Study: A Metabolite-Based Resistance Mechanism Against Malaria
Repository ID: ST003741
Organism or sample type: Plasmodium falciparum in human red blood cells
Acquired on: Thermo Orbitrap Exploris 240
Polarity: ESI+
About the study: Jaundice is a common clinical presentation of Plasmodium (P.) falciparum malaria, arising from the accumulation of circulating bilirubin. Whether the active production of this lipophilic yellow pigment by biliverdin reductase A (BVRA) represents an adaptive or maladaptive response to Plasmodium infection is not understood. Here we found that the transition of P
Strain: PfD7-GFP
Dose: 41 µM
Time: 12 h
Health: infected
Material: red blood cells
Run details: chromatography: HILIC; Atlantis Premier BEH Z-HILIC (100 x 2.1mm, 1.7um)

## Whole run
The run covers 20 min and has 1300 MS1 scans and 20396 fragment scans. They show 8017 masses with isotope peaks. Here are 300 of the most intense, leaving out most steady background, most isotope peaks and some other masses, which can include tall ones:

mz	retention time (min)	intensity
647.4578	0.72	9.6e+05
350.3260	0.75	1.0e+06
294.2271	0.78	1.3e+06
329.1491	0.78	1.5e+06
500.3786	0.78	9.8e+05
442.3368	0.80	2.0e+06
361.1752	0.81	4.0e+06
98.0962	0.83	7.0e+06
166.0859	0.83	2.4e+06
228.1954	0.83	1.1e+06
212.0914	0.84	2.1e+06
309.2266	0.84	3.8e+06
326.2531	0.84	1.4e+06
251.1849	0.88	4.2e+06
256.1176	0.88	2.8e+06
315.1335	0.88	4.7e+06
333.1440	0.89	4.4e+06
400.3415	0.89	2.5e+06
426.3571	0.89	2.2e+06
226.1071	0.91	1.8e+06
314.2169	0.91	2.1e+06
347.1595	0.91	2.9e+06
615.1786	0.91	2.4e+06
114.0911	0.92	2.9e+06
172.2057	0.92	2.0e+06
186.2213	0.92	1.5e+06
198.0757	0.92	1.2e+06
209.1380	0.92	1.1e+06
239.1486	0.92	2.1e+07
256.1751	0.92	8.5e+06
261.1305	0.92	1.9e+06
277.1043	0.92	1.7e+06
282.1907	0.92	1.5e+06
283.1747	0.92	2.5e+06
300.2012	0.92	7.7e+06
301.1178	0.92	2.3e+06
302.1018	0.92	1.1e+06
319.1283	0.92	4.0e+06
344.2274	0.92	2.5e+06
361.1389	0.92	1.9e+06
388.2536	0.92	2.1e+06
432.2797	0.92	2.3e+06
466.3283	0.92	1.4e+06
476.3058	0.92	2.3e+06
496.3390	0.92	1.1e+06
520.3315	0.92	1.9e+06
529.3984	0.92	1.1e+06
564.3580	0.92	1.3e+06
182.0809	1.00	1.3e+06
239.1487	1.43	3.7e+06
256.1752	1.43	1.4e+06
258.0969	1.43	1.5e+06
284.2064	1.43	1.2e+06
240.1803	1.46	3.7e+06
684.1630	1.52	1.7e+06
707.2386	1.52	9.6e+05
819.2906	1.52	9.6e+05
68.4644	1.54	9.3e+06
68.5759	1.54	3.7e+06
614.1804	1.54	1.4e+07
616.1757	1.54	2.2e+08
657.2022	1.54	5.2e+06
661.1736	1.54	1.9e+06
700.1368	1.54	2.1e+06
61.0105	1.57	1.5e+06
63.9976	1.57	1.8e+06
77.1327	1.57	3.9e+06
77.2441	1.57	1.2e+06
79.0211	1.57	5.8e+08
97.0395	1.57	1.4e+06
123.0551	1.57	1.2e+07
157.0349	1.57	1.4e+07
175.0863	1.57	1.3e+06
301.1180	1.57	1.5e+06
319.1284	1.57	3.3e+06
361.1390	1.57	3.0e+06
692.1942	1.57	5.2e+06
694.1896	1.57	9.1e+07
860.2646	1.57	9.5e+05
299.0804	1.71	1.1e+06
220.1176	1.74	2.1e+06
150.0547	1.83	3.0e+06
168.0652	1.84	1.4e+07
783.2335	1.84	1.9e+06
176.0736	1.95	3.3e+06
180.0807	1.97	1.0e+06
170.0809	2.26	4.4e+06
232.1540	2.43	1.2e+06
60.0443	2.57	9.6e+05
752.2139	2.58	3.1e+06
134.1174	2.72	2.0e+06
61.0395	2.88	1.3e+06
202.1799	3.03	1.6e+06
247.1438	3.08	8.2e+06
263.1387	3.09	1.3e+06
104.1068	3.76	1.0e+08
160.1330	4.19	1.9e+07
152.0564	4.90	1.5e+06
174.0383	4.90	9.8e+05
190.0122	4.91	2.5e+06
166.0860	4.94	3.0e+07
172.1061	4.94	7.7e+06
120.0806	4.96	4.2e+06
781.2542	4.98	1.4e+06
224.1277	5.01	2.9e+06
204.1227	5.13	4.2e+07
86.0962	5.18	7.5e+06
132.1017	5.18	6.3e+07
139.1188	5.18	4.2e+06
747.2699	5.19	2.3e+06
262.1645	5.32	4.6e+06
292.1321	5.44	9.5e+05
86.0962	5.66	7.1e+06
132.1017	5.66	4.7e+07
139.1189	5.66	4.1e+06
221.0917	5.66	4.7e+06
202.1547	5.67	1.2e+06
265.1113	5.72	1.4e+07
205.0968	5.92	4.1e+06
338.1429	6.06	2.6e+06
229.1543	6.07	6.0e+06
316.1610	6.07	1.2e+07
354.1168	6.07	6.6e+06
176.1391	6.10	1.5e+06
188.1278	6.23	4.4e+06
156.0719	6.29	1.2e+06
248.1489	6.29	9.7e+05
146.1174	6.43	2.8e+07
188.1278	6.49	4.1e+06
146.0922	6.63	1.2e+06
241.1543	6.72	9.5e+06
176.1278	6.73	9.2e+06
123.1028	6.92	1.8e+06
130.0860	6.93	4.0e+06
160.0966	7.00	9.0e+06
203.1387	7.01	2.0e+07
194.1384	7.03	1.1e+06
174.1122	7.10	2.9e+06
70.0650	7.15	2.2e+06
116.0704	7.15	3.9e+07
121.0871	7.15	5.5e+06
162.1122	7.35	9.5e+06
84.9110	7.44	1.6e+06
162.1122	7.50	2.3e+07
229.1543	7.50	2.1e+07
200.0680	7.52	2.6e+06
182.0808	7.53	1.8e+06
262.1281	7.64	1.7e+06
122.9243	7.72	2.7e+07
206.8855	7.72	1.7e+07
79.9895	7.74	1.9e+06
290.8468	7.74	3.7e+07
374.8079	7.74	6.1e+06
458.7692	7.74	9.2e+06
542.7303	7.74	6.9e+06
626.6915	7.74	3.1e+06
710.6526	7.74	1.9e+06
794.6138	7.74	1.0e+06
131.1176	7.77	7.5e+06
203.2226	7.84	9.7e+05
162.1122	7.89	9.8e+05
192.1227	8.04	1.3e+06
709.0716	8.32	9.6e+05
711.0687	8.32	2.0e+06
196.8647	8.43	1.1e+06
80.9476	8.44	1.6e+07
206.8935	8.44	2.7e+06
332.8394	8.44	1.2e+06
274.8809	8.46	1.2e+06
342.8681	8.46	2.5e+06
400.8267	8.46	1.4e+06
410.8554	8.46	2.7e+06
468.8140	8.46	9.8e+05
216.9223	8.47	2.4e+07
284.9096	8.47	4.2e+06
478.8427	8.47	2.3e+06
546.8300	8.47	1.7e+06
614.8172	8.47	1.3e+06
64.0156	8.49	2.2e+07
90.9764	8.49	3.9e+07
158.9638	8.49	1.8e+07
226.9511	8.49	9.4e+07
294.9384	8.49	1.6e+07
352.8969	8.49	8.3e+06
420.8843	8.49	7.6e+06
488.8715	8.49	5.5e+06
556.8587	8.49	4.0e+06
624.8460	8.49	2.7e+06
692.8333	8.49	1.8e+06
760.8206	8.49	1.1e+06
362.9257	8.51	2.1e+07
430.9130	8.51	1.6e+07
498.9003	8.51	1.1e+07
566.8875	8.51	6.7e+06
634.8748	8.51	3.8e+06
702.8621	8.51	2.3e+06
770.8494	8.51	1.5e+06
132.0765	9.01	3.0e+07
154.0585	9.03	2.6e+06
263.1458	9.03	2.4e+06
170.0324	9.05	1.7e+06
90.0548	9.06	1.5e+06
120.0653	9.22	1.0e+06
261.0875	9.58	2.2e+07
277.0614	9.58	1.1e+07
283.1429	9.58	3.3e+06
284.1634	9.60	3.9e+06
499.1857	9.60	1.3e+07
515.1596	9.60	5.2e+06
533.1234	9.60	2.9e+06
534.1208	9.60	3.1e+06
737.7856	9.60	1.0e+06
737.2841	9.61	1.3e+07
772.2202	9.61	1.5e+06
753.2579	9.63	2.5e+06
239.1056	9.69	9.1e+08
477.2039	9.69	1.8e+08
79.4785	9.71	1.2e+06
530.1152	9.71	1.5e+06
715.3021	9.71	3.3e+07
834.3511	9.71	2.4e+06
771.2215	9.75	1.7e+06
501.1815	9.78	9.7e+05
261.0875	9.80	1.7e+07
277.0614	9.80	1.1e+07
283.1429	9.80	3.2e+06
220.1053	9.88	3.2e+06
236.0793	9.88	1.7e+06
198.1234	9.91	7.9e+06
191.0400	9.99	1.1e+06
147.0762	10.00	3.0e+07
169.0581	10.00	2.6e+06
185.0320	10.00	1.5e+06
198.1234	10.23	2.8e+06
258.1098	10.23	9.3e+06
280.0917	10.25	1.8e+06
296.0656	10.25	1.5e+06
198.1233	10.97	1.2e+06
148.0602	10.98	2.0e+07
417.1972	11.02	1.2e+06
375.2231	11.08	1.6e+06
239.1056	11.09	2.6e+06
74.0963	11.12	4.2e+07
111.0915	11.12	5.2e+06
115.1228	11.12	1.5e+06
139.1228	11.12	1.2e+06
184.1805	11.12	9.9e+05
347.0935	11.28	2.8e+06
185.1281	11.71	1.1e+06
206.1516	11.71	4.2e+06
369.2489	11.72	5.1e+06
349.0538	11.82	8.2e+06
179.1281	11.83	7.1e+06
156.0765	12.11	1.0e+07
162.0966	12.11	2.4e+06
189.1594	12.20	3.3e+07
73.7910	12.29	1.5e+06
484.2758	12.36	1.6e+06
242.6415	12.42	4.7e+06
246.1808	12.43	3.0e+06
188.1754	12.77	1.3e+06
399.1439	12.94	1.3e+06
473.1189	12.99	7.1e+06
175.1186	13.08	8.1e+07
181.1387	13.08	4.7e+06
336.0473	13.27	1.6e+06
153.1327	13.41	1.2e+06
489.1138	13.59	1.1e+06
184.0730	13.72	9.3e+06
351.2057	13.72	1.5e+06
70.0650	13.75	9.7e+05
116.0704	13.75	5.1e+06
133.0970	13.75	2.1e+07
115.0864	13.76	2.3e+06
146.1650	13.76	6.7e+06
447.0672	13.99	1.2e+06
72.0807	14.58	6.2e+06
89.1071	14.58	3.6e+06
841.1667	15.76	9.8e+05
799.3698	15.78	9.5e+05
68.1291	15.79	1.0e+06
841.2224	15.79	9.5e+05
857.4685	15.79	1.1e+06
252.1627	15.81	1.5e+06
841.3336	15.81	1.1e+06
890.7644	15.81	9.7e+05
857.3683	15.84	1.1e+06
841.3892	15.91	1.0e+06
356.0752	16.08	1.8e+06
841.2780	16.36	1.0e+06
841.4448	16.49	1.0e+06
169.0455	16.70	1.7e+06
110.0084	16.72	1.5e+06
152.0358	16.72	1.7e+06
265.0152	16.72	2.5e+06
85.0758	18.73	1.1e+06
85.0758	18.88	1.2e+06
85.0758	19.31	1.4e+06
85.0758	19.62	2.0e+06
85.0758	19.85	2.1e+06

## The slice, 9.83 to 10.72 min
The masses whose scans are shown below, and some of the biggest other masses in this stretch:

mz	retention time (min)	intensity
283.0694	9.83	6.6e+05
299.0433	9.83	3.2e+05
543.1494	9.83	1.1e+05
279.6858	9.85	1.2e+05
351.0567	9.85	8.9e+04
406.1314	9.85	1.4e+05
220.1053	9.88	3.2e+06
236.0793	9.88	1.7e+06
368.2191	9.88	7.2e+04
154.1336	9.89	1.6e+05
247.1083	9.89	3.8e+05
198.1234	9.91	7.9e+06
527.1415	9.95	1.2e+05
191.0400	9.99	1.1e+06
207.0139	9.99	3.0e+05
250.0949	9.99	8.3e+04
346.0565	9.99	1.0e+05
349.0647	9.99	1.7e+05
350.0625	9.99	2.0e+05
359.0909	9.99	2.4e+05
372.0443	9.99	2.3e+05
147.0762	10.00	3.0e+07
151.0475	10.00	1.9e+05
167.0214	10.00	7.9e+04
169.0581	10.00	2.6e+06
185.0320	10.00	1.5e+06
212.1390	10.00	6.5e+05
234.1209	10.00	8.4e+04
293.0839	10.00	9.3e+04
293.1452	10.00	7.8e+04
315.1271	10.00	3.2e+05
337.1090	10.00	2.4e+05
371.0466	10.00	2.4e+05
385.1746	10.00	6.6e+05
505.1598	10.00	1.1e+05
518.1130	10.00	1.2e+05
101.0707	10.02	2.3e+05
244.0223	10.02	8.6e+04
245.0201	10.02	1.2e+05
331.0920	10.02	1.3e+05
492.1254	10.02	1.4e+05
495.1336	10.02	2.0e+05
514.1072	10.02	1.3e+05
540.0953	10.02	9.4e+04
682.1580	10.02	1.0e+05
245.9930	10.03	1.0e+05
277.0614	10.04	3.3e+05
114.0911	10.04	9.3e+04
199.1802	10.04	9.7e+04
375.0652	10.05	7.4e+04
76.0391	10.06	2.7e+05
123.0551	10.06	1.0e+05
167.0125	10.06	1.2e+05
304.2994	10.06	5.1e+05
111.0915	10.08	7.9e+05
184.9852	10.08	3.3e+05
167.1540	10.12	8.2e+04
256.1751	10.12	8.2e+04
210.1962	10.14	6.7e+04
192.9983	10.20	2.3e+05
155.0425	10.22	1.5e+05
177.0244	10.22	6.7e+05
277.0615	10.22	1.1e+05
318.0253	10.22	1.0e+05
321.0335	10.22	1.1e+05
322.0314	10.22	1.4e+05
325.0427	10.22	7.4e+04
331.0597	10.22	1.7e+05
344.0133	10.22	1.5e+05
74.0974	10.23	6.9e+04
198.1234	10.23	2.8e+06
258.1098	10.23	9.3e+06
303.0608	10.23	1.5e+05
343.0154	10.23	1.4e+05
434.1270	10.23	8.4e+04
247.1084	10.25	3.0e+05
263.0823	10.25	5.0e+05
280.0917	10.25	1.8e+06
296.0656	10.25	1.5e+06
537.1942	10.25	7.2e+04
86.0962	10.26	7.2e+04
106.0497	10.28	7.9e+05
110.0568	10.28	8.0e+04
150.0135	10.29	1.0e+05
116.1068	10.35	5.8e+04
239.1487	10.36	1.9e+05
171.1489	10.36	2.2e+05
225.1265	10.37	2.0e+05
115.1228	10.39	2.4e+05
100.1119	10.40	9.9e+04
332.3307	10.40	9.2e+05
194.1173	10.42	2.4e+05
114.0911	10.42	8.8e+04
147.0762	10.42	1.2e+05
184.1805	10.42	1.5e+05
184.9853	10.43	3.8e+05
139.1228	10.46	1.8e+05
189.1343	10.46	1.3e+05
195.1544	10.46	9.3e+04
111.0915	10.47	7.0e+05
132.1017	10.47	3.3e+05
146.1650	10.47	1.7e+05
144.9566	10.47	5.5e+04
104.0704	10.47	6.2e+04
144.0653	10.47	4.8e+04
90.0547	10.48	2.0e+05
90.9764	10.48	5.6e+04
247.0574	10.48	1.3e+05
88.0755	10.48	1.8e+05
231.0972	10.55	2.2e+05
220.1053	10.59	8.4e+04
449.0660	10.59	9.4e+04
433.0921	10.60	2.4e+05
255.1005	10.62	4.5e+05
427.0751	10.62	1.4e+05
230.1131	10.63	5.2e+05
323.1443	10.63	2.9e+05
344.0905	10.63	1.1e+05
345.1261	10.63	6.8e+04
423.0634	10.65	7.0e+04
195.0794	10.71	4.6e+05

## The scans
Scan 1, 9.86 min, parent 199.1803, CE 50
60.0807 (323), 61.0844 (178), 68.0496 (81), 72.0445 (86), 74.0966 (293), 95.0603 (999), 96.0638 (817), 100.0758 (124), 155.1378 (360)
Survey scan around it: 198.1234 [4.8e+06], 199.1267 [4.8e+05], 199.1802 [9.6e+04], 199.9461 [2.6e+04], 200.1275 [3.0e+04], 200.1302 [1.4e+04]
Ion formula probably C11H23N2O+. Confidence 0.54. The spectrum may be mixed.
Peak assignments:
  60.0807: C3H10N+
  68.0496: C4H6N+
  72.0445: C3H6NO+
  74.0966: C4H12N+
  95.0603: C5H7N2+
  100.0758: C5H10NO+ (C6H13N lost)

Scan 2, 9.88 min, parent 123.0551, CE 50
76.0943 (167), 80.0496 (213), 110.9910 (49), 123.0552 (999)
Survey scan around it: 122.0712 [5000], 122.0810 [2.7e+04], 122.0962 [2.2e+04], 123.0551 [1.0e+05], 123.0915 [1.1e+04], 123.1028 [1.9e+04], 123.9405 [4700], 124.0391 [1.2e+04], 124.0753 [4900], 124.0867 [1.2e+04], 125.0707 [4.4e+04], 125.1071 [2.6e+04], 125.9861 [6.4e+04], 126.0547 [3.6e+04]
Likely formula C6H6N2O ([M+H]+, ion C6H7N2O+).

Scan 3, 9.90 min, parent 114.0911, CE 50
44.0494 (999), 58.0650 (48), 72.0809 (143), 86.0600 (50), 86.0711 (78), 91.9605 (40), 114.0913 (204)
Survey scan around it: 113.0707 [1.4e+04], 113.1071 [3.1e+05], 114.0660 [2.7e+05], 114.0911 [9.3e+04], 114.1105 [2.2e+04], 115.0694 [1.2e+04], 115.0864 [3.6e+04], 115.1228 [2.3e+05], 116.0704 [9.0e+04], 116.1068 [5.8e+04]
Ion formula C6H12NO+; adduct and structure open. Confidence 0.97.
Peak assignments:
  44.0494: C2H6N+ (C4H6O lost)
  58.0650: C3H8N+ (C3H4O lost)
  72.0809: C4H10N+ (C2H2O lost)
  86.0600: C4H8NO+ (C2H4 lost)
  114.0913: C6H12NO+ (precursor)

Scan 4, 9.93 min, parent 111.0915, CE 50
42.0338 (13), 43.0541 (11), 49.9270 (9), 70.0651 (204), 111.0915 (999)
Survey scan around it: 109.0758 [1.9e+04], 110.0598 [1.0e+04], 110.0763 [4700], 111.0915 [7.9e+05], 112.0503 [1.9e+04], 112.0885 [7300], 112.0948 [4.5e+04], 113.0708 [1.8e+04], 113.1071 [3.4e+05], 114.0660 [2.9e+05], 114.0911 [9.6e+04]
Ion formula C6H11N2+; adduct and structure open. Confidence 0.99.
Peak assignments:
  42.0338: C2H4N+ (C4H7N lost)
  43.0541: C3H7+ (C3H4N2 lost)
  70.0651: C4H8N+ (C2H3N lost)
  111.0915: C6H11N2+ (precursor)

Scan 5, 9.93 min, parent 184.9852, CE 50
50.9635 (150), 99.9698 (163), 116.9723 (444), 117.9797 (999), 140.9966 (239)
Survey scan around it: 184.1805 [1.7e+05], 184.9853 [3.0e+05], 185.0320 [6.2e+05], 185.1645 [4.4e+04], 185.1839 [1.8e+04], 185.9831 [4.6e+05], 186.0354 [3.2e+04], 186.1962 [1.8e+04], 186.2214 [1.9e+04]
Reads as inorganic or metal-containing ion. Confidence 0.65. The spectrum may be mixed.

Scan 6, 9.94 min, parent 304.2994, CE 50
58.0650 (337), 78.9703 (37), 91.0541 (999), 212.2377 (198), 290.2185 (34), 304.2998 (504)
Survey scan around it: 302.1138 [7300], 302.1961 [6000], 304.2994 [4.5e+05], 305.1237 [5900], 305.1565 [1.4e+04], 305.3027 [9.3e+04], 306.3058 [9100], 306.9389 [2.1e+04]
Ion formula C21H38N+; adduct and structure open. Confidence 1.00.
Peak assignments:
  58.0650: C3H8N+
  91.0541: C7H7+
  212.2377: C14H30N+ (C7H8 lost)
  304.2998: C21H38N+ (precursor)

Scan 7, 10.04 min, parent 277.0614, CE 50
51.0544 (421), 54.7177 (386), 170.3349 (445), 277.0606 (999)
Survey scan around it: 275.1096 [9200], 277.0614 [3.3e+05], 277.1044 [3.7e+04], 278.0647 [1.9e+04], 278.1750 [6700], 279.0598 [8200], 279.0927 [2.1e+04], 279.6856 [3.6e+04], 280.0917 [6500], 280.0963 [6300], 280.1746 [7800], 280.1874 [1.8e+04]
Ion formula C8H18KN2O4S+; adduct and structure open. This ion alone may not settle the call.

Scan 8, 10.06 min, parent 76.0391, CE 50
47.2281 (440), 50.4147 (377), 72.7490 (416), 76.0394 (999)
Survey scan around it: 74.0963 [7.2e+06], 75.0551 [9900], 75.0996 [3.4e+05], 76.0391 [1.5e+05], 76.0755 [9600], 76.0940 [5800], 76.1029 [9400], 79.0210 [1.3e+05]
Ion formula probably C2H6NO2+. A better scan would help confirm this.

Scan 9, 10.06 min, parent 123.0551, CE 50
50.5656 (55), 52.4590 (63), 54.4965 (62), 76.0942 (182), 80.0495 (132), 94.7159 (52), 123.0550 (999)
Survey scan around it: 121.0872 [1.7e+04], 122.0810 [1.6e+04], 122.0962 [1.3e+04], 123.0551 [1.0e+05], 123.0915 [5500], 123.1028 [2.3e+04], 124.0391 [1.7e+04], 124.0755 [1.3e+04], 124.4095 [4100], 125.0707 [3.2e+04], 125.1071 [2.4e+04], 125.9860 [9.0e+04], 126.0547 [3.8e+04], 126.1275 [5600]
Ion formula C6H7N2O+; adduct and structure open. A better scan would help confirm this.

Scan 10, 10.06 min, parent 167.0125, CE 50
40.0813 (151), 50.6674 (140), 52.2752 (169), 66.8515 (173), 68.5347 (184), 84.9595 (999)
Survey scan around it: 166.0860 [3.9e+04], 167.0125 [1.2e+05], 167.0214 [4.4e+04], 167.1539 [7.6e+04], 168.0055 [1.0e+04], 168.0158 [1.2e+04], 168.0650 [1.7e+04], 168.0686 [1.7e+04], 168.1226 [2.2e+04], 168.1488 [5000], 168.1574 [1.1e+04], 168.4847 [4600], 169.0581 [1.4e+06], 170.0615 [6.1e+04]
Reads as inorganic or metal-containing ion. A better scan would help confirm this. Confidence 0.78. The spectrum may be mixed.

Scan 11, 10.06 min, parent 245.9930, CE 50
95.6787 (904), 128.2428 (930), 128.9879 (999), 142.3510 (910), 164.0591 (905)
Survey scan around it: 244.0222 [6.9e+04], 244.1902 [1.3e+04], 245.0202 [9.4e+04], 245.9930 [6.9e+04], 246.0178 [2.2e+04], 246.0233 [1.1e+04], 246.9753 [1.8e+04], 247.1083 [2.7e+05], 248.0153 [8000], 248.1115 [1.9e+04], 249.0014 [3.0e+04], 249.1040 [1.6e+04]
Reads as inorganic or metal-containing ion. A better scan would help confirm this. Confidence 0.78.

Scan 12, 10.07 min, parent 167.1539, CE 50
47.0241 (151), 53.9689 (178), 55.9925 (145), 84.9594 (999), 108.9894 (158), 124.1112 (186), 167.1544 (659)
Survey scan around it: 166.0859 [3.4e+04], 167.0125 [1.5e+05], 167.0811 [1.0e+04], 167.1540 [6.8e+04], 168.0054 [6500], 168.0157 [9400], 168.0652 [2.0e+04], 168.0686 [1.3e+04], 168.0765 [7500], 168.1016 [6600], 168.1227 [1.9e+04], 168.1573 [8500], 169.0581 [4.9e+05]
Ion formula probably C10H19N2+. A better scan would help confirm this. Some main peaks are unassigned, so the spectrum may be mixed. The spectrum may be mixed.

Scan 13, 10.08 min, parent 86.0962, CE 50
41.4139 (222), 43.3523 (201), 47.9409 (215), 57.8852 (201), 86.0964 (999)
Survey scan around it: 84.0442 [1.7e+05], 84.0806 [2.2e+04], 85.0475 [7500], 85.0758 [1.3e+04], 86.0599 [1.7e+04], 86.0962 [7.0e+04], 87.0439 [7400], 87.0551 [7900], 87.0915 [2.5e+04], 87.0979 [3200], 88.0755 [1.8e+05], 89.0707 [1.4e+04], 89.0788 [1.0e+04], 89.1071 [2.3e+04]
Ion formula C5H12N+; adduct and structure open. A better scan would help confirm this.

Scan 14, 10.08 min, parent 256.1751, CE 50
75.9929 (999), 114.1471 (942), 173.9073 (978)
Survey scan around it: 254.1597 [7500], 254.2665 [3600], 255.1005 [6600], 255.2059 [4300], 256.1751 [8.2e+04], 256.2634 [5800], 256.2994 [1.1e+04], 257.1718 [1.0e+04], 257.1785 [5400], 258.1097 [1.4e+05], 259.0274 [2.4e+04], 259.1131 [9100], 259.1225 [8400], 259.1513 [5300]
Ion formula probably C10H26NO6+. This ion alone may not settle the call.

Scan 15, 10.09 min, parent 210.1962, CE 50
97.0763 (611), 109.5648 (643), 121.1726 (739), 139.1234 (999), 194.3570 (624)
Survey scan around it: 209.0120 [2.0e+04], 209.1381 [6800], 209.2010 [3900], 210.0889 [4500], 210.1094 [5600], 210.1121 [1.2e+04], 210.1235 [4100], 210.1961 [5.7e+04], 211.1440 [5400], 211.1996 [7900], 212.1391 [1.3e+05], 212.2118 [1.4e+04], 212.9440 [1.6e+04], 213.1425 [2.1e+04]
Ion formula C12H24N3+; adduct and structure open. Some main peaks are unassigned, so the spectrum may be mixed.

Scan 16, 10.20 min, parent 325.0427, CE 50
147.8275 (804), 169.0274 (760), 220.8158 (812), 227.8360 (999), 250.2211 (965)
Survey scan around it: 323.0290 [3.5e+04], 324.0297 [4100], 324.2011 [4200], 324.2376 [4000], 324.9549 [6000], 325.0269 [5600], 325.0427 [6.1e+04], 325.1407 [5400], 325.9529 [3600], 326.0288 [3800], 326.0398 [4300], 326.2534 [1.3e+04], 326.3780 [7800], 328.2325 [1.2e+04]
Reads as inorganic or metal-containing ion. Confidence 0.65.

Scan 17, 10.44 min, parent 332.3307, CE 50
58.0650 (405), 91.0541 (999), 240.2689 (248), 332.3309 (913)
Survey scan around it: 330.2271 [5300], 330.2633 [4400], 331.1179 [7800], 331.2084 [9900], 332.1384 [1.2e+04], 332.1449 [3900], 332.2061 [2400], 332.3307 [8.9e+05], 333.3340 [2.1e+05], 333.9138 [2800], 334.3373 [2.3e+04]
Ion formula C23H42N+; adduct and structure open. Confidence 1.00.
Peak assignments:
  58.0650: C3H8N+
  91.0541: C7H7+
  240.2689: C16H34N+ (C7H8 lost)
  332.3309: C23H42N+ (precursor)

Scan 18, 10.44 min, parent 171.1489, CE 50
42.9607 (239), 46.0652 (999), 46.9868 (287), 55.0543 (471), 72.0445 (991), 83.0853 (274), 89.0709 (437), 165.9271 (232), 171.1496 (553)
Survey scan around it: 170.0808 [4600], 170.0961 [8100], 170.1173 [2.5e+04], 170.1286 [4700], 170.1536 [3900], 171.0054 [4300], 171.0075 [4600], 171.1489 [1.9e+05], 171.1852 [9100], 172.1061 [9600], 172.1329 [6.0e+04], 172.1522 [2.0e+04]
[M+H]+ of C9H18N2O: 3-Cyclohexyl-1,1-dimethylurea, CN(C)C(=O)NC1CCCCC1. Confidence 0.91. Likely class: Organic carbonic acids and derivatives.
Peak assignments:
  46.0652: C2H8N+
  55.0543: C4H7+
  72.0445: C3H6NO+ (C6H13N lost)
  83.0853: C6H11+ (C3H8N2O lost)
  89.0709: C3H9N2O+ (C6H10 lost)
  171.1496: C9H19N2O+ (precursor)
Candidates for C9H18N2O [M+H]+, with the chance of each:
  3-Cyclohexyl-1,1-dimethylurea, CN(C)C(=O)NC1CCCCC1 (91%)
  not listed (9%)

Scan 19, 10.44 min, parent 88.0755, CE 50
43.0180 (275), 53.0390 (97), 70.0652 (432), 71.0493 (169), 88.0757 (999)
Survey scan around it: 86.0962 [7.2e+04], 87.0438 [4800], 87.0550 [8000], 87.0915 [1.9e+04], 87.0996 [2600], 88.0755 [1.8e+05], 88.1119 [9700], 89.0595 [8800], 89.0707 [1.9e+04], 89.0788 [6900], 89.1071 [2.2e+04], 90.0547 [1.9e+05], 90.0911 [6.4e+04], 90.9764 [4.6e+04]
Ion formula C4H10NO+; adduct and structure open. May be an in-source fragment. Confidence 1.00.
Peak assignments:
  43.0180: C2H3O+ (C2H7N lost)
  53.0390: C4H5+ (H2O + NH3 lost)
  70.0652: C4H8N+ (H2O lost)
  71.0493: C4H7O+ (NH3 lost)
  88.0757: C4H10NO+ (precursor)

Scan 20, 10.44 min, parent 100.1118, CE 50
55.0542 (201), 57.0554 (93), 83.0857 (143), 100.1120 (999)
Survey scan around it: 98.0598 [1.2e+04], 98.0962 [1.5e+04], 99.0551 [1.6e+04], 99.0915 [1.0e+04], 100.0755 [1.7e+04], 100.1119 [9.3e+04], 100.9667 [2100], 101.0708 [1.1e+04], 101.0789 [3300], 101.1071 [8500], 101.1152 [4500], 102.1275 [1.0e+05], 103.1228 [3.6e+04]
Ion formula C6H14N+; adduct and structure open. Confidence 1.00.
Peak assignments:
  55.0542: C4H7+ (C2H7N lost)
  83.0857: C6H11+ (NH3 lost)
  100.1120: C6H14N+ (precursor)

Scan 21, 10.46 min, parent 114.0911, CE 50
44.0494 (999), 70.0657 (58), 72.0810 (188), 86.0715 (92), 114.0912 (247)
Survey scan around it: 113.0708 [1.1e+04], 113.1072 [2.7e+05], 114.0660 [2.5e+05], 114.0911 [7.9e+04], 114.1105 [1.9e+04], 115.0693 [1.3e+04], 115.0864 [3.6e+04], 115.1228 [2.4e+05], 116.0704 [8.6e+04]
Ion formula C6H12NO+; adduct and structure open. Confidence 0.99.
Peak assignments:
  44.0494: C2H6N+ (C4H6O lost)
  70.0657: C4H8N+ (C2H4O lost)
  72.0810: C4H10N+ (C2H2O lost)
  114.0912: C6H12NO+ (precursor)

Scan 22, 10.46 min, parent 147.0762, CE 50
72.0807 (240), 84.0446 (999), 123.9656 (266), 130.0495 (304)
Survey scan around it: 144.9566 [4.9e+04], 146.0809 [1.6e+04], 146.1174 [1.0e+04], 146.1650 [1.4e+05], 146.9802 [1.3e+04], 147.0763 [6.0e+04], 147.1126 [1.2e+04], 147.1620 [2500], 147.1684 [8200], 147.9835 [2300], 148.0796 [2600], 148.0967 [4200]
[M+H]+ of C5H10N2O3, probably Glutamine, NC(=O)CCC(N)C(=O)O. Confidence 0.88.
Peak assignments:
  72.0807: C4H10N+ (CHNO3 lost)
  84.0446: C4H6NO+ (CH5NO2 lost)
  130.0495: C5H8NO3+ (NH3 lost)
Candidates for C5H10N2O3 [M+H]+, with the chance of each:
  Glutamine, NC(=O)CCC(N)C(=O)O (88%)
  not listed (12%)

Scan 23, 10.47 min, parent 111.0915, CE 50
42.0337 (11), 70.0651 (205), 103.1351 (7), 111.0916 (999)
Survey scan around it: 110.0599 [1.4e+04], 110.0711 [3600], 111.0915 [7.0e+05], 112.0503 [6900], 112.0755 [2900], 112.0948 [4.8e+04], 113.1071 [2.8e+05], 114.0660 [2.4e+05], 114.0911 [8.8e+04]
Ion formula C6H11N2+; adduct and structure open. Confidence 0.99.
Peak assignments:
  42.0337: C2H4N+ (C4H7N lost)
  70.0651: C4H8N+ (C2H3N lost)
  111.0916: C6H11N2+ (precursor)

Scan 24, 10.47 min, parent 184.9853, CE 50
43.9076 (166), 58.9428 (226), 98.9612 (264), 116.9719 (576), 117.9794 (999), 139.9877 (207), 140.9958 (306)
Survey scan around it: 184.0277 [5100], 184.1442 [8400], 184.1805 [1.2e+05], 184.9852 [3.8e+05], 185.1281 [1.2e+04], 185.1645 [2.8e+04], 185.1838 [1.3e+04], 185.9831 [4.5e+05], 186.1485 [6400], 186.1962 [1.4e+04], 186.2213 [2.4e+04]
Reads as inorganic or metal-containing ion. Confidence 0.80.

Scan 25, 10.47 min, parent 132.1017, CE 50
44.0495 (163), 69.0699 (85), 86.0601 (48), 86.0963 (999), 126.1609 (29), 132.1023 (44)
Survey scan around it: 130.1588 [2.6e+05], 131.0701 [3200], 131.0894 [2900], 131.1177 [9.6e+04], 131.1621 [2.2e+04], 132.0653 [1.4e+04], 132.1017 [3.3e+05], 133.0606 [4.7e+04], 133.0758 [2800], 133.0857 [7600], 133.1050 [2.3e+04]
[M+H]+ of C6H13NO2; probably Leucine, CC(C)CC(N)C(=O)O or a near isomer. Confidence 0.83.
Peak assignments:
  44.0495: C2H6N+ (C4H8O2 lost)
  69.0699: C5H9+ (CH5NO2 lost)
  86.0601: C4H8NO+ (C2H6O lost)
  86.0963: C5H12N+ (CH2O2 lost)
  132.1023: C6H14NO2+ (precursor)

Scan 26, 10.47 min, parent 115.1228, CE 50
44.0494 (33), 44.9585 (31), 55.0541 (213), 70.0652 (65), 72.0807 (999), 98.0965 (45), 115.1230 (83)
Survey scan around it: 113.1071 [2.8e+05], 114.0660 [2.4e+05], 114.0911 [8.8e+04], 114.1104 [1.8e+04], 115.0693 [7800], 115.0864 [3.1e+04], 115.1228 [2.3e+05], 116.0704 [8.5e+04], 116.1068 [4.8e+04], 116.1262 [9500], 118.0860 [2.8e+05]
Likely formula C6H14N2 ([M+H]+, ion C6H15N2+). Confidence 0.74.
Peak assignments:
  55.0541: C4H7+ (C2H8N2 lost)
  70.0652: C4H8N+ (C2H7N lost)
  72.0807: C4H10N+ (C2H5N lost)
  98.0965: C6H12N+ (NH3 lost)
  115.1230: C6H15N2+ (precursor)
Candidates for C6H14N2 [M+H]+, with the chance of each:
  2,4,5-trimethylimidazolidine, CC1NC(C)C(C)N1 (5%)
  2-methyl-1,3-diazepane, CC1NCCCCN1 (4%)
  N'-ethenylbutane-1,4-diamine, C=CNCCCCN (4%)
  2-(aziridin-1-yl)-2-methylpropan-1-amine, CC(C)(CN)N1CC1 (3%)
  not listed (84%)

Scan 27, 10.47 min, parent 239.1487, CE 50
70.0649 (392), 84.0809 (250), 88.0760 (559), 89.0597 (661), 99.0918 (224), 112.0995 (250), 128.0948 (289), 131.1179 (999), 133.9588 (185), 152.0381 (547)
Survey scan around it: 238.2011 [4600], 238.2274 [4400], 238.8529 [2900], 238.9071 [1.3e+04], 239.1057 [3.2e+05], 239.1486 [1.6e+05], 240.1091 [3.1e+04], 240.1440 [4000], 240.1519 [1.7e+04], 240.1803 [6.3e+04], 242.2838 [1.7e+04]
Not annotated. The spectrum may be mixed.

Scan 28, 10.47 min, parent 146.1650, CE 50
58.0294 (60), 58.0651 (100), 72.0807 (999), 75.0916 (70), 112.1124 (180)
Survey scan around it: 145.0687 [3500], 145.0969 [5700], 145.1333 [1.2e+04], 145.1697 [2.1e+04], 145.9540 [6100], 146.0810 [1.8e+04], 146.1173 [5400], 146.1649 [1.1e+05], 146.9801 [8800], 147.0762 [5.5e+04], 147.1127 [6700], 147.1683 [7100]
[M+H]+ of C7H19N3; probably spermidine, NCCCCNCCCN or a near isomer. Confidence 0.83. Likely class: Organonitrogen compounds.
Peak assignments:
  58.0651: C3H8N+ (C4H12N2 lost)
  72.0807: C4H10N+ (C3H10N2 lost)
  75.0916: C3H11N2+ (C4H9N lost)
Candidates for C7H19N3 [M+H]+, with the chance of each:
  spermidine, NCCCCNCCCN (48%)
  not listed (52%)

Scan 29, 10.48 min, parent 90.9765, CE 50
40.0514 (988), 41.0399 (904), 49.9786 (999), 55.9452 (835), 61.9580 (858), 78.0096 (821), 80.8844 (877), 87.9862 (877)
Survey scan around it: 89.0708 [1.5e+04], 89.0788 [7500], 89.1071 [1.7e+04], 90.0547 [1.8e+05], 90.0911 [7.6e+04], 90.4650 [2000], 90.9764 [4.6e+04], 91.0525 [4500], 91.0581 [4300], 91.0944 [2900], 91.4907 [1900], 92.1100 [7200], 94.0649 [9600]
Reads as salt cluster ion. Confidence 0.65.

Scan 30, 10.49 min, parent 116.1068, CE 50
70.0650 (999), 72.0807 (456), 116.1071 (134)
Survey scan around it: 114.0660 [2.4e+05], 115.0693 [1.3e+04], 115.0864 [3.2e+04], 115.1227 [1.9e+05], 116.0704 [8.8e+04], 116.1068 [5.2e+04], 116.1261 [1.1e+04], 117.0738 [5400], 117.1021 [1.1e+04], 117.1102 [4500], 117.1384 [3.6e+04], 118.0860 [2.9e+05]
Ion formula C6H14NO+; adduct and structure open. Confidence 1.00.
Peak assignments:
  70.0650: C4H8N+ (C2H6O lost)
  72.0807: C4H10N+ (C2H4O lost)
  116.1071: C6H14NO+ (precursor)

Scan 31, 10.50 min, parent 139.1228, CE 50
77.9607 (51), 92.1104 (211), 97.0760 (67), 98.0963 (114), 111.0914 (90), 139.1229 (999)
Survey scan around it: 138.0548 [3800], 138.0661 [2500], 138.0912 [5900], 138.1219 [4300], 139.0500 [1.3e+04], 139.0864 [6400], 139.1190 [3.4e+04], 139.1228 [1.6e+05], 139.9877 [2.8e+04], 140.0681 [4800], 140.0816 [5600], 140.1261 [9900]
Ion formula C8H15N2+; adduct and structure open. Confidence 0.99.
Peak assignments:
  97.0760: C5H9N2+ (C3H6 lost)
  98.0963: C6H12N+ (C2H3N lost)
  111.0914: C6H11N2+ (C2H4 lost)
  139.1229: C8H15N2+ (precursor)

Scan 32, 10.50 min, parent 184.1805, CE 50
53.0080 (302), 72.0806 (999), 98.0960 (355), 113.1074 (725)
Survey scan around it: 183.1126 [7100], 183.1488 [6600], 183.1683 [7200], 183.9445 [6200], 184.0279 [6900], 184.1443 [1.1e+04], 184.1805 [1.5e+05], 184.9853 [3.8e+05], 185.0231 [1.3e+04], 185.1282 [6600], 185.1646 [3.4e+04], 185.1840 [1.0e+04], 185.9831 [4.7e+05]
Likely formula C10H21N3 ([M+H]+, ion C10H22N3+). Confidence 0.78.
Peak assignments:
  72.0806: C4H10N+
  98.0960: C6H12N+ (C4H10N2 lost)
  113.1074: C6H13N2+ (C4H9N lost)

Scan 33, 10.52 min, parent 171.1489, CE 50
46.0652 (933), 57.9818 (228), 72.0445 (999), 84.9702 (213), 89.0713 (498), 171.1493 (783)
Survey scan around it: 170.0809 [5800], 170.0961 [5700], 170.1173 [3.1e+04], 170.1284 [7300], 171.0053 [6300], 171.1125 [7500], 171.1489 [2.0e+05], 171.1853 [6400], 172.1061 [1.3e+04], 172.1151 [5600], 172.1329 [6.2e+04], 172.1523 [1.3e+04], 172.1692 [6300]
Likely formula C9H18N2O ([M+H]+, ion C9H19N2O+). Confidence 0.84.
Peak assignments:
  46.0652: C2H8N+
  72.0445: C3H6NO+ (C6H13N lost)
  89.0713: C3H9N2O+ (C6H10 lost)
  171.1493: C9H19N2O+ (precursor)
Candidates for C9H18N2O [M+H]+, with the chance of each:
  3-Cyclohexyl-1,1-dimethylurea, CN(C)C(=O)NC1CCCCC1 (15%)
  not listed (85%)

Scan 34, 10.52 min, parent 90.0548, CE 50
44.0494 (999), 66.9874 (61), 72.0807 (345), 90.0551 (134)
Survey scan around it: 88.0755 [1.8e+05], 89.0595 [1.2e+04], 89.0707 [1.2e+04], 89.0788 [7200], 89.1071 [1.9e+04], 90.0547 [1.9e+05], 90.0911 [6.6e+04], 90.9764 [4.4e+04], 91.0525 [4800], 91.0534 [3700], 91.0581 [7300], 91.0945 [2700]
Likely formula C3H7NO2 ([M+H]+, ion C3H8NO2+). Confidence 0.76.
Peak assignments:
  44.0494: C2H6N+ (CH2O2 lost)
  90.0551: C3H8NO2+ (precursor)

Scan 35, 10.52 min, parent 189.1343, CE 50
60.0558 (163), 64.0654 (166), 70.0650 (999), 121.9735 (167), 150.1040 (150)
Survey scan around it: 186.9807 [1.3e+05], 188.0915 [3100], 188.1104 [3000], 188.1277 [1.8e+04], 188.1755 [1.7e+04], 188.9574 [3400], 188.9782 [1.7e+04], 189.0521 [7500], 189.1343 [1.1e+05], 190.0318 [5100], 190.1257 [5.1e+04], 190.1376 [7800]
Ion formula C7H17N4O2+; adduct and structure open. Confidence 0.95.
Peak assignments:
  70.0650: C4H8N+
Candidates for C7H16N4O2 [M+H]+, with the chance of each:
  Arginine methyl ester, COC(=O)C(N)CCCN=C(N)N (5%)
  CC(=O)NC(CCCO)NC(=N)N (in silico) (4%)
  Targinine, CNC(=N)NCCCC(N)C(=O)O (3%)
  not listed (88%)

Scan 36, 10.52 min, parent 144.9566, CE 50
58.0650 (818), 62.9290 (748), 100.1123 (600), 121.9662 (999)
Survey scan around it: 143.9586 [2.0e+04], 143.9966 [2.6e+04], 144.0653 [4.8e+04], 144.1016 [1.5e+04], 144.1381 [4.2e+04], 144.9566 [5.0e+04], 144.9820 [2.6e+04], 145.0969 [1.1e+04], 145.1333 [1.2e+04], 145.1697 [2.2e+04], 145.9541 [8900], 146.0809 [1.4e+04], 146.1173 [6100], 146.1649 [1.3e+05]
Reads as inorganic or metal-containing ion. Confidence 0.80. The spectrum may be mixed.

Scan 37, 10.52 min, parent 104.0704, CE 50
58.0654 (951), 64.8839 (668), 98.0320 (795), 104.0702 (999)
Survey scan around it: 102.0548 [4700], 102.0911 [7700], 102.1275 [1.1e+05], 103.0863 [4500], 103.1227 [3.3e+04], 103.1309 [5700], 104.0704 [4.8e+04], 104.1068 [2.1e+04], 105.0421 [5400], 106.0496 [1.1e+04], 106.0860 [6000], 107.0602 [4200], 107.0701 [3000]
Likely formula C4H9NO2 ([M+H]+, ion C4H10NO2+).

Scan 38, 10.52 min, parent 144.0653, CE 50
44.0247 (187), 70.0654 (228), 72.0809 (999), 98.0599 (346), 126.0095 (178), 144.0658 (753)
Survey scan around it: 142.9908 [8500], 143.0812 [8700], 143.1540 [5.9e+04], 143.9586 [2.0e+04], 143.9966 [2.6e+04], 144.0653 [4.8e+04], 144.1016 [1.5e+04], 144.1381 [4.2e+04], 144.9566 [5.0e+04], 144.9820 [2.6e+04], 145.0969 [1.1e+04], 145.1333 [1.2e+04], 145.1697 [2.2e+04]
[M+H]+ of C6H9NO3; best candidate, uncertain: Trimethadione, CN1C(=O)OC(C)(C)C1=O. Confidence 0.51. The spectrum may be mixed.
Peak assignments:
  70.0654: C4H8N+ (C2H2O3 lost)
  72.0809: C4H10N+ (C2O3 lost)
  98.0599: C5H8NO+ (CH2O2 lost)
  144.0658: C6H10NO3+ (precursor)
Candidates for C6H9NO3 [M+H]+, with the chance of each:
  Trimethadione, CN1C(=O)OC(C)(C)C1=O (51%)
  not listed (49%)

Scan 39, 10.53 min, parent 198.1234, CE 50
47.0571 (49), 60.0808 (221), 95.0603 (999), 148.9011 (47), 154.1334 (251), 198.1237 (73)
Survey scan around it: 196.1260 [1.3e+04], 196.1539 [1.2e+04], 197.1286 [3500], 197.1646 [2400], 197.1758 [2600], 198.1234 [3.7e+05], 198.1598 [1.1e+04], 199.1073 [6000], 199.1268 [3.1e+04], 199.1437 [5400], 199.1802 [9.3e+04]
[M+H]+ of C9H15N3O2, probably Hercynine, C[N+](C)(C)C(Cc1cnc[nH]1)C(=O)[O-]. Confidence 0.70.
Peak assignments:
  60.0808: C3H10N+ protonated trimethylamine
  95.0603: C5H7N2+
  154.1334: C8H16N3+ (CO2 lost)
  198.1237: C9H16N3O2+ (precursor)
Candidates for C9H15N3O2 [M+H]+, with the chance of each:
  Hercynine, C[N+](C)(C)C(Cc1cnc[nH]1)C(=O)[O-] (70%)
  not listed (30%)

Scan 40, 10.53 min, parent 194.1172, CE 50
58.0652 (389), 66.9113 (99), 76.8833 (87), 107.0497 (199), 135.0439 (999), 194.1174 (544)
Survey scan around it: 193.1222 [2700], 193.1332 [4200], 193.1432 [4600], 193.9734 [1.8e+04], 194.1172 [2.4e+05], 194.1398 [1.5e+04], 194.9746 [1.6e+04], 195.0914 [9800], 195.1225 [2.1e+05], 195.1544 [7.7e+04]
Losses from the precursor: C3H9N to 135.0439.

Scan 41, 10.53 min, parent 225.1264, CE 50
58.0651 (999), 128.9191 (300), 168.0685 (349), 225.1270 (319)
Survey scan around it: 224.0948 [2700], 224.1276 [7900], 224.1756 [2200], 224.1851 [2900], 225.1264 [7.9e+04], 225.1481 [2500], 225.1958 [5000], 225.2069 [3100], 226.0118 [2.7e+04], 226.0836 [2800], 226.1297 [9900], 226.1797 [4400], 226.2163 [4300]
Ion formula probably C8H21N2O3S+. Confidence 0.89.
Peak assignments:
  58.0651: C3H8N+
  168.0685: C5H14NO3S+ (C3H7N lost)
  225.1270: C8H21N2O3S+ (precursor)

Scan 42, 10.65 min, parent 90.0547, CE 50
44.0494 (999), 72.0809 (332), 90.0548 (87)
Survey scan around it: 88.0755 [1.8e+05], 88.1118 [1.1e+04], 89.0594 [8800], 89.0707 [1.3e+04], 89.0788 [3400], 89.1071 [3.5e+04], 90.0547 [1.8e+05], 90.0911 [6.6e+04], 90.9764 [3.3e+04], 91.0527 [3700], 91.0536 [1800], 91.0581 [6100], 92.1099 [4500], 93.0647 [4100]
[M+H]+ of C3H7NO2; best candidate, uncertain: Alanine, CC(N)C(=O)O. Confidence 0.51.
Peak assignments:
  44.0494: C2H6N+ (CH2O2 lost)
  90.0548: C3H8NO2+ (precursor)
Candidates for C3H7NO2 [M+H]+, with the chance of each:
  Alanine, CC(N)C(=O)O (51%)
  Sarcosine, CNCC(=O)O (13%)
  not listed (36%)

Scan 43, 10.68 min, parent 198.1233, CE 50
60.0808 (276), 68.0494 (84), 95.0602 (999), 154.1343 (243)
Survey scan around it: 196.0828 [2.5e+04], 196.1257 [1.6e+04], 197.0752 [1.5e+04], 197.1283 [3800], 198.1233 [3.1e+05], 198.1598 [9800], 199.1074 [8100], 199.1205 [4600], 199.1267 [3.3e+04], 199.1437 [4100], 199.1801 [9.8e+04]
[M+H]+ of C9H15N3O2, probably Hercynine, C[N+](C)(C)C(Cc1cnc[nH]1)C(=O)[O-]. Confidence 0.71.
Peak assignments:
  60.0808: C3H10N+ protonated trimethylamine
  68.0494: C4H6N+
  95.0602: C5H7N2+
  154.1343: C8H16N3+ (CO2 lost)
Candidates for C9H15N3O2 [M+H]+, with the chance of each:
  Hercynine, C[N+](C)(C)C(Cc1cnc[nH]1)C(=O)[O-] (71%)
  not listed (29%)

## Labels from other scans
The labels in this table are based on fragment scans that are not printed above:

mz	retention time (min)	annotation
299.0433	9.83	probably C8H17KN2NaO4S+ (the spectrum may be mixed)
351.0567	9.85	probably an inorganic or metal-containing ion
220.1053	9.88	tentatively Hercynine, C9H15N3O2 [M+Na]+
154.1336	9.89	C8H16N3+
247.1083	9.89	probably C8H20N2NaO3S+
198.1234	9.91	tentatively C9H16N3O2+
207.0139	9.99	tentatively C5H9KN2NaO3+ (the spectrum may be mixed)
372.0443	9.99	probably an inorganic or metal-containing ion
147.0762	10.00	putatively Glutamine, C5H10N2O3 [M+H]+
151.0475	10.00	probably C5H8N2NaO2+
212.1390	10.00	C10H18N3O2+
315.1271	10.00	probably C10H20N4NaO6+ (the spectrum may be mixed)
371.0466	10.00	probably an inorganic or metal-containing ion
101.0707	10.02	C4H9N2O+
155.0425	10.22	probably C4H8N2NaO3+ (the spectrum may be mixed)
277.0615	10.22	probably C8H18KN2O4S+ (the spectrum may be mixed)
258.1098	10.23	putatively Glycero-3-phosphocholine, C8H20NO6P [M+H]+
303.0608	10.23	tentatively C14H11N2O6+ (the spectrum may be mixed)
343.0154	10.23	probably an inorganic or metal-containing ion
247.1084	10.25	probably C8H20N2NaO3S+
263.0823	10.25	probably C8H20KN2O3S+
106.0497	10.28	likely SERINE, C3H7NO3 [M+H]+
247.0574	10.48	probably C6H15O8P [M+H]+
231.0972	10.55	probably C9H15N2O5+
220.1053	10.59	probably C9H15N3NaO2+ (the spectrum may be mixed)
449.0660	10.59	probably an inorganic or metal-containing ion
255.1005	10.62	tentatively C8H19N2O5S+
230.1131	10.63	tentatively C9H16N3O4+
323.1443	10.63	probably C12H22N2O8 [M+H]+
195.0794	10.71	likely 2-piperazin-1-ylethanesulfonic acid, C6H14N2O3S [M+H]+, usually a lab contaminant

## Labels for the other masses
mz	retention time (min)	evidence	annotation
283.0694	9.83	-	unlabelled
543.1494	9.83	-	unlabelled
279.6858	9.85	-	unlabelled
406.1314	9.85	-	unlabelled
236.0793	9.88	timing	probably [M+K]+ of the molecule that gives 220.1053 (tentatively Hercynine)
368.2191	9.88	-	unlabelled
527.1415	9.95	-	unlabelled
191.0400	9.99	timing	probably [M+2Na-H]+ of the molecule that gives 147.0762 (putatively Glutamine)
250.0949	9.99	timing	probably [M+K]+ of the molecule that gives 212.1390 (C10H17N3O2)
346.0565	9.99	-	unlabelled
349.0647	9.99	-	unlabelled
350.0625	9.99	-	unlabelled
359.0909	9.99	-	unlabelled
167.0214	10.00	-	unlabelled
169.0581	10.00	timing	probably [M+Na]+ of the molecule that gives 147.0762 (putatively Glutamine)
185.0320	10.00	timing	probably [M+K]+ of the molecule that gives 147.0762 (putatively Glutamine)
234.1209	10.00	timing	probably [M+Na]+ of the molecule that gives 212.1390 (C10H17N3O2)
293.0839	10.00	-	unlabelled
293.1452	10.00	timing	probably [2M+H]+ of the molecule that gives 147.0762 (putatively Glutamine)
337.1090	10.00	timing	probably [M+2Na-H]+ of the molecule that gives 315.1271 (C10H20N4O6)
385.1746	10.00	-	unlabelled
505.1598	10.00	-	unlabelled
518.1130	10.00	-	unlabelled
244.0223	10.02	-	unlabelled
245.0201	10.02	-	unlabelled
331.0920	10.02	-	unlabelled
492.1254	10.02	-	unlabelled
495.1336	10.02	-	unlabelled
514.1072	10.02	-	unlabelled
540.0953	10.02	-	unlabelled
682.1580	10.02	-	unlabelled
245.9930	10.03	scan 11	probably an inorganic or metal-containing ion
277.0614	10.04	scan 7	probably C8H18KN2O4S+
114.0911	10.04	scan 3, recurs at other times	C6H12NO+ (perhaps background, or a peak's tail)
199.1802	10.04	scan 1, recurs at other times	tentatively C11H23N2O+ (the spectrum may be mixed) (perhaps background, or a peak's tail)
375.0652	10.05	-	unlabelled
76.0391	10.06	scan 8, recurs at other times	tentatively C2H6NO2+ (perhaps background, or a peak's tail)
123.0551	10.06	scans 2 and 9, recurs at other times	probably C6H6N2O [M+H]+ (perhaps background, or a peak's tail)
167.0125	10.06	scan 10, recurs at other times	probably an inorganic or metal-containing ion (perhaps background, or a peak's tail)
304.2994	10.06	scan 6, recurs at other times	C21H38N+ (perhaps background, or a peak's tail)
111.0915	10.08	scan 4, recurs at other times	C6H11N2+ (perhaps background, or a peak's tail)
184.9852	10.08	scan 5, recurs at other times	probably an inorganic or metal-containing ion (perhaps background, or a peak's tail)
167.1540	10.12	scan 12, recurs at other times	tentatively C10H19N2+ (the spectrum may be mixed) (perhaps background, or a peak's tail)
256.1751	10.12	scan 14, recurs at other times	tentatively C10H26NO6+ (perhaps background, or a peak's tail)
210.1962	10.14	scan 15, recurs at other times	probably C12H24N3+ (the spectrum may be mixed) (perhaps background, or a peak's tail)
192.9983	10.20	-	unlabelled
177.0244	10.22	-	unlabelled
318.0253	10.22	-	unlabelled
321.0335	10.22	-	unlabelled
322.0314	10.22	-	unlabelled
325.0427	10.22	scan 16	probably an inorganic or metal-containing ion
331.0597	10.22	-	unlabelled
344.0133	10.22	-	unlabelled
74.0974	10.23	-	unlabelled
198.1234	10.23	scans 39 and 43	likely Hercynine, C9H15N3O2 [M+H]+
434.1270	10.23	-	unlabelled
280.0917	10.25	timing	probably [M+Na]+ of the molecule that gives 258.1098 (putatively Glycero-3-phosphocholine)
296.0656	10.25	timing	probably [M+K]+ of the molecule that gives 258.1098 (putatively Glycero-3-phosphocholine)
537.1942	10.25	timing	probably [2M+Na]+ of the molecule that gives 258.1098 (putatively Glycero-3-phosphocholine)
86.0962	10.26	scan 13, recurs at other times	probably C5H12N+ (perhaps background, or a peak's tail)
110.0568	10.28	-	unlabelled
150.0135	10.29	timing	probably [M+2Na-H]+ of the molecule that gives 106.0497 (likely SERINE)
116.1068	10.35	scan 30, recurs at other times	C6H14NO+ (perhaps background, or a peak's tail)
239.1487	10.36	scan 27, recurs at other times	unlabelled (perhaps background, or a peak's tail)
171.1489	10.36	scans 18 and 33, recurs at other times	3-Cyclohexyl-1,1-dimethylurea, C9H18N2O [M+H]+ (perhaps background, or a peak's tail)
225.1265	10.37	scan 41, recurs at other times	tentatively C8H21N2O3S+ (perhaps background, or a peak's tail)
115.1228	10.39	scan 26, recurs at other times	probably C6H14N2 [M+H]+ (perhaps background, or a peak's tail)
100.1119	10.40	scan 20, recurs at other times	C6H14N+ (perhaps background, or a peak's tail)
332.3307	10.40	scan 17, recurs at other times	C23H42N+ (perhaps background, or a peak's tail)
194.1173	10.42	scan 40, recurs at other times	unlabelled (perhaps background, or a peak's tail)
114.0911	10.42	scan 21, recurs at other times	C6H12NO+ (perhaps background, or a peak's tail)
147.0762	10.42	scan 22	likely Glutamine, C5H10N2O3 [M+H]+
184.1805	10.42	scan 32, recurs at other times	probably C10H21N3 [M+H]+ (perhaps background, or a peak's tail)
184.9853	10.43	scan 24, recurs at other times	probably an inorganic or metal-containing ion (perhaps background, or a peak's tail)
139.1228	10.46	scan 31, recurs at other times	C8H15N2+ (perhaps background, or a peak's tail)
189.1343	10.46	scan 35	C7H17N4O2+
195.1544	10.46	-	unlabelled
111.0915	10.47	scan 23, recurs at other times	C6H11N2+ (perhaps background, or a peak's tail)
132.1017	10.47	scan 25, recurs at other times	likely Leucine or an isomer, C6H13NO2 [M+H]+ (perhaps background, or a peak's tail)
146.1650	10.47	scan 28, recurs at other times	likely spermidine or an isomer, C7H19N3 [M+H]+ (perhaps background, or a peak's tail)
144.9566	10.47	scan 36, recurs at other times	probably an inorganic or metal-containing ion (perhaps background, or a peak's tail)
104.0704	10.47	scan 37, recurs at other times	probably C4H9NO2 [M+H]+ (perhaps background, or a peak's tail)
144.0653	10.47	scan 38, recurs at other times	tentatively Trimethadione, C6H9NO3 [M+H]+ (the spectrum may be mixed) (perhaps background, or a peak's tail)
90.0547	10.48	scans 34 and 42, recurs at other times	tentatively Alanine, C3H7NO2 [M+H]+ (perhaps background, or a peak's tail)
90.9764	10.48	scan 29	probably a salt cluster ion
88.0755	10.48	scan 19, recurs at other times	C4H10NO+ (perhaps background, or a peak's tail)
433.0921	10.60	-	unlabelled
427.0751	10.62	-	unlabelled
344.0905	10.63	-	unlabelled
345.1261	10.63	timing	probably [M+Na]+ of the molecule that gives 323.1443 (C12H22N2O8)
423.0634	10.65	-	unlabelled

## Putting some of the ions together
- At 9.88 min, 2 masses probably come from one molecule, tentatively Hercynine (C9H15N3O2): 220.1053 [M+Na]+ and 236.0793 [M+K]+.
- At 10.00 min, 5 masses probably come from one molecule, putatively Glutamine (C5H10N2O3): 147.0762 [M+H]+, 169.0581 [M+Na]+, 185.0320 [M+K]+, 191.0400 [M+2Na-H]+ and 293.1452 [2M+H]+.
- At 10.00 min, 3 masses probably come from one molecule, C10H17N3O2: 212.1390 [M+H]+, 234.1209 [M+Na]+ and 250.0949 [M+K]+.
- At 10.00 min, 2 masses probably come from one molecule, C10H20N4O6: 315.1271 [M+Na]+ and 337.1090 [M+2Na-H]+.
- At 10.23 min, 4 masses probably come from one molecule, putatively Glycero-3-phosphocholine (C8H20NO6P): 258.1098 [M+H]+, 280.0917 [M+Na]+, 296.0656 [M+K]+ and 537.1942 [2M+Na]+.
- At 10.28 min, 2 masses probably come from one molecule, likely SERINE (C3H7NO3): 106.0497 [M+H]+ and 150.0135 [M+2Na-H]+.
- At 10.63 min, 2 masses probably come from one molecule, C12H22N2O8: 323.1443 [M+H]+ and 345.1261 [M+Na]+.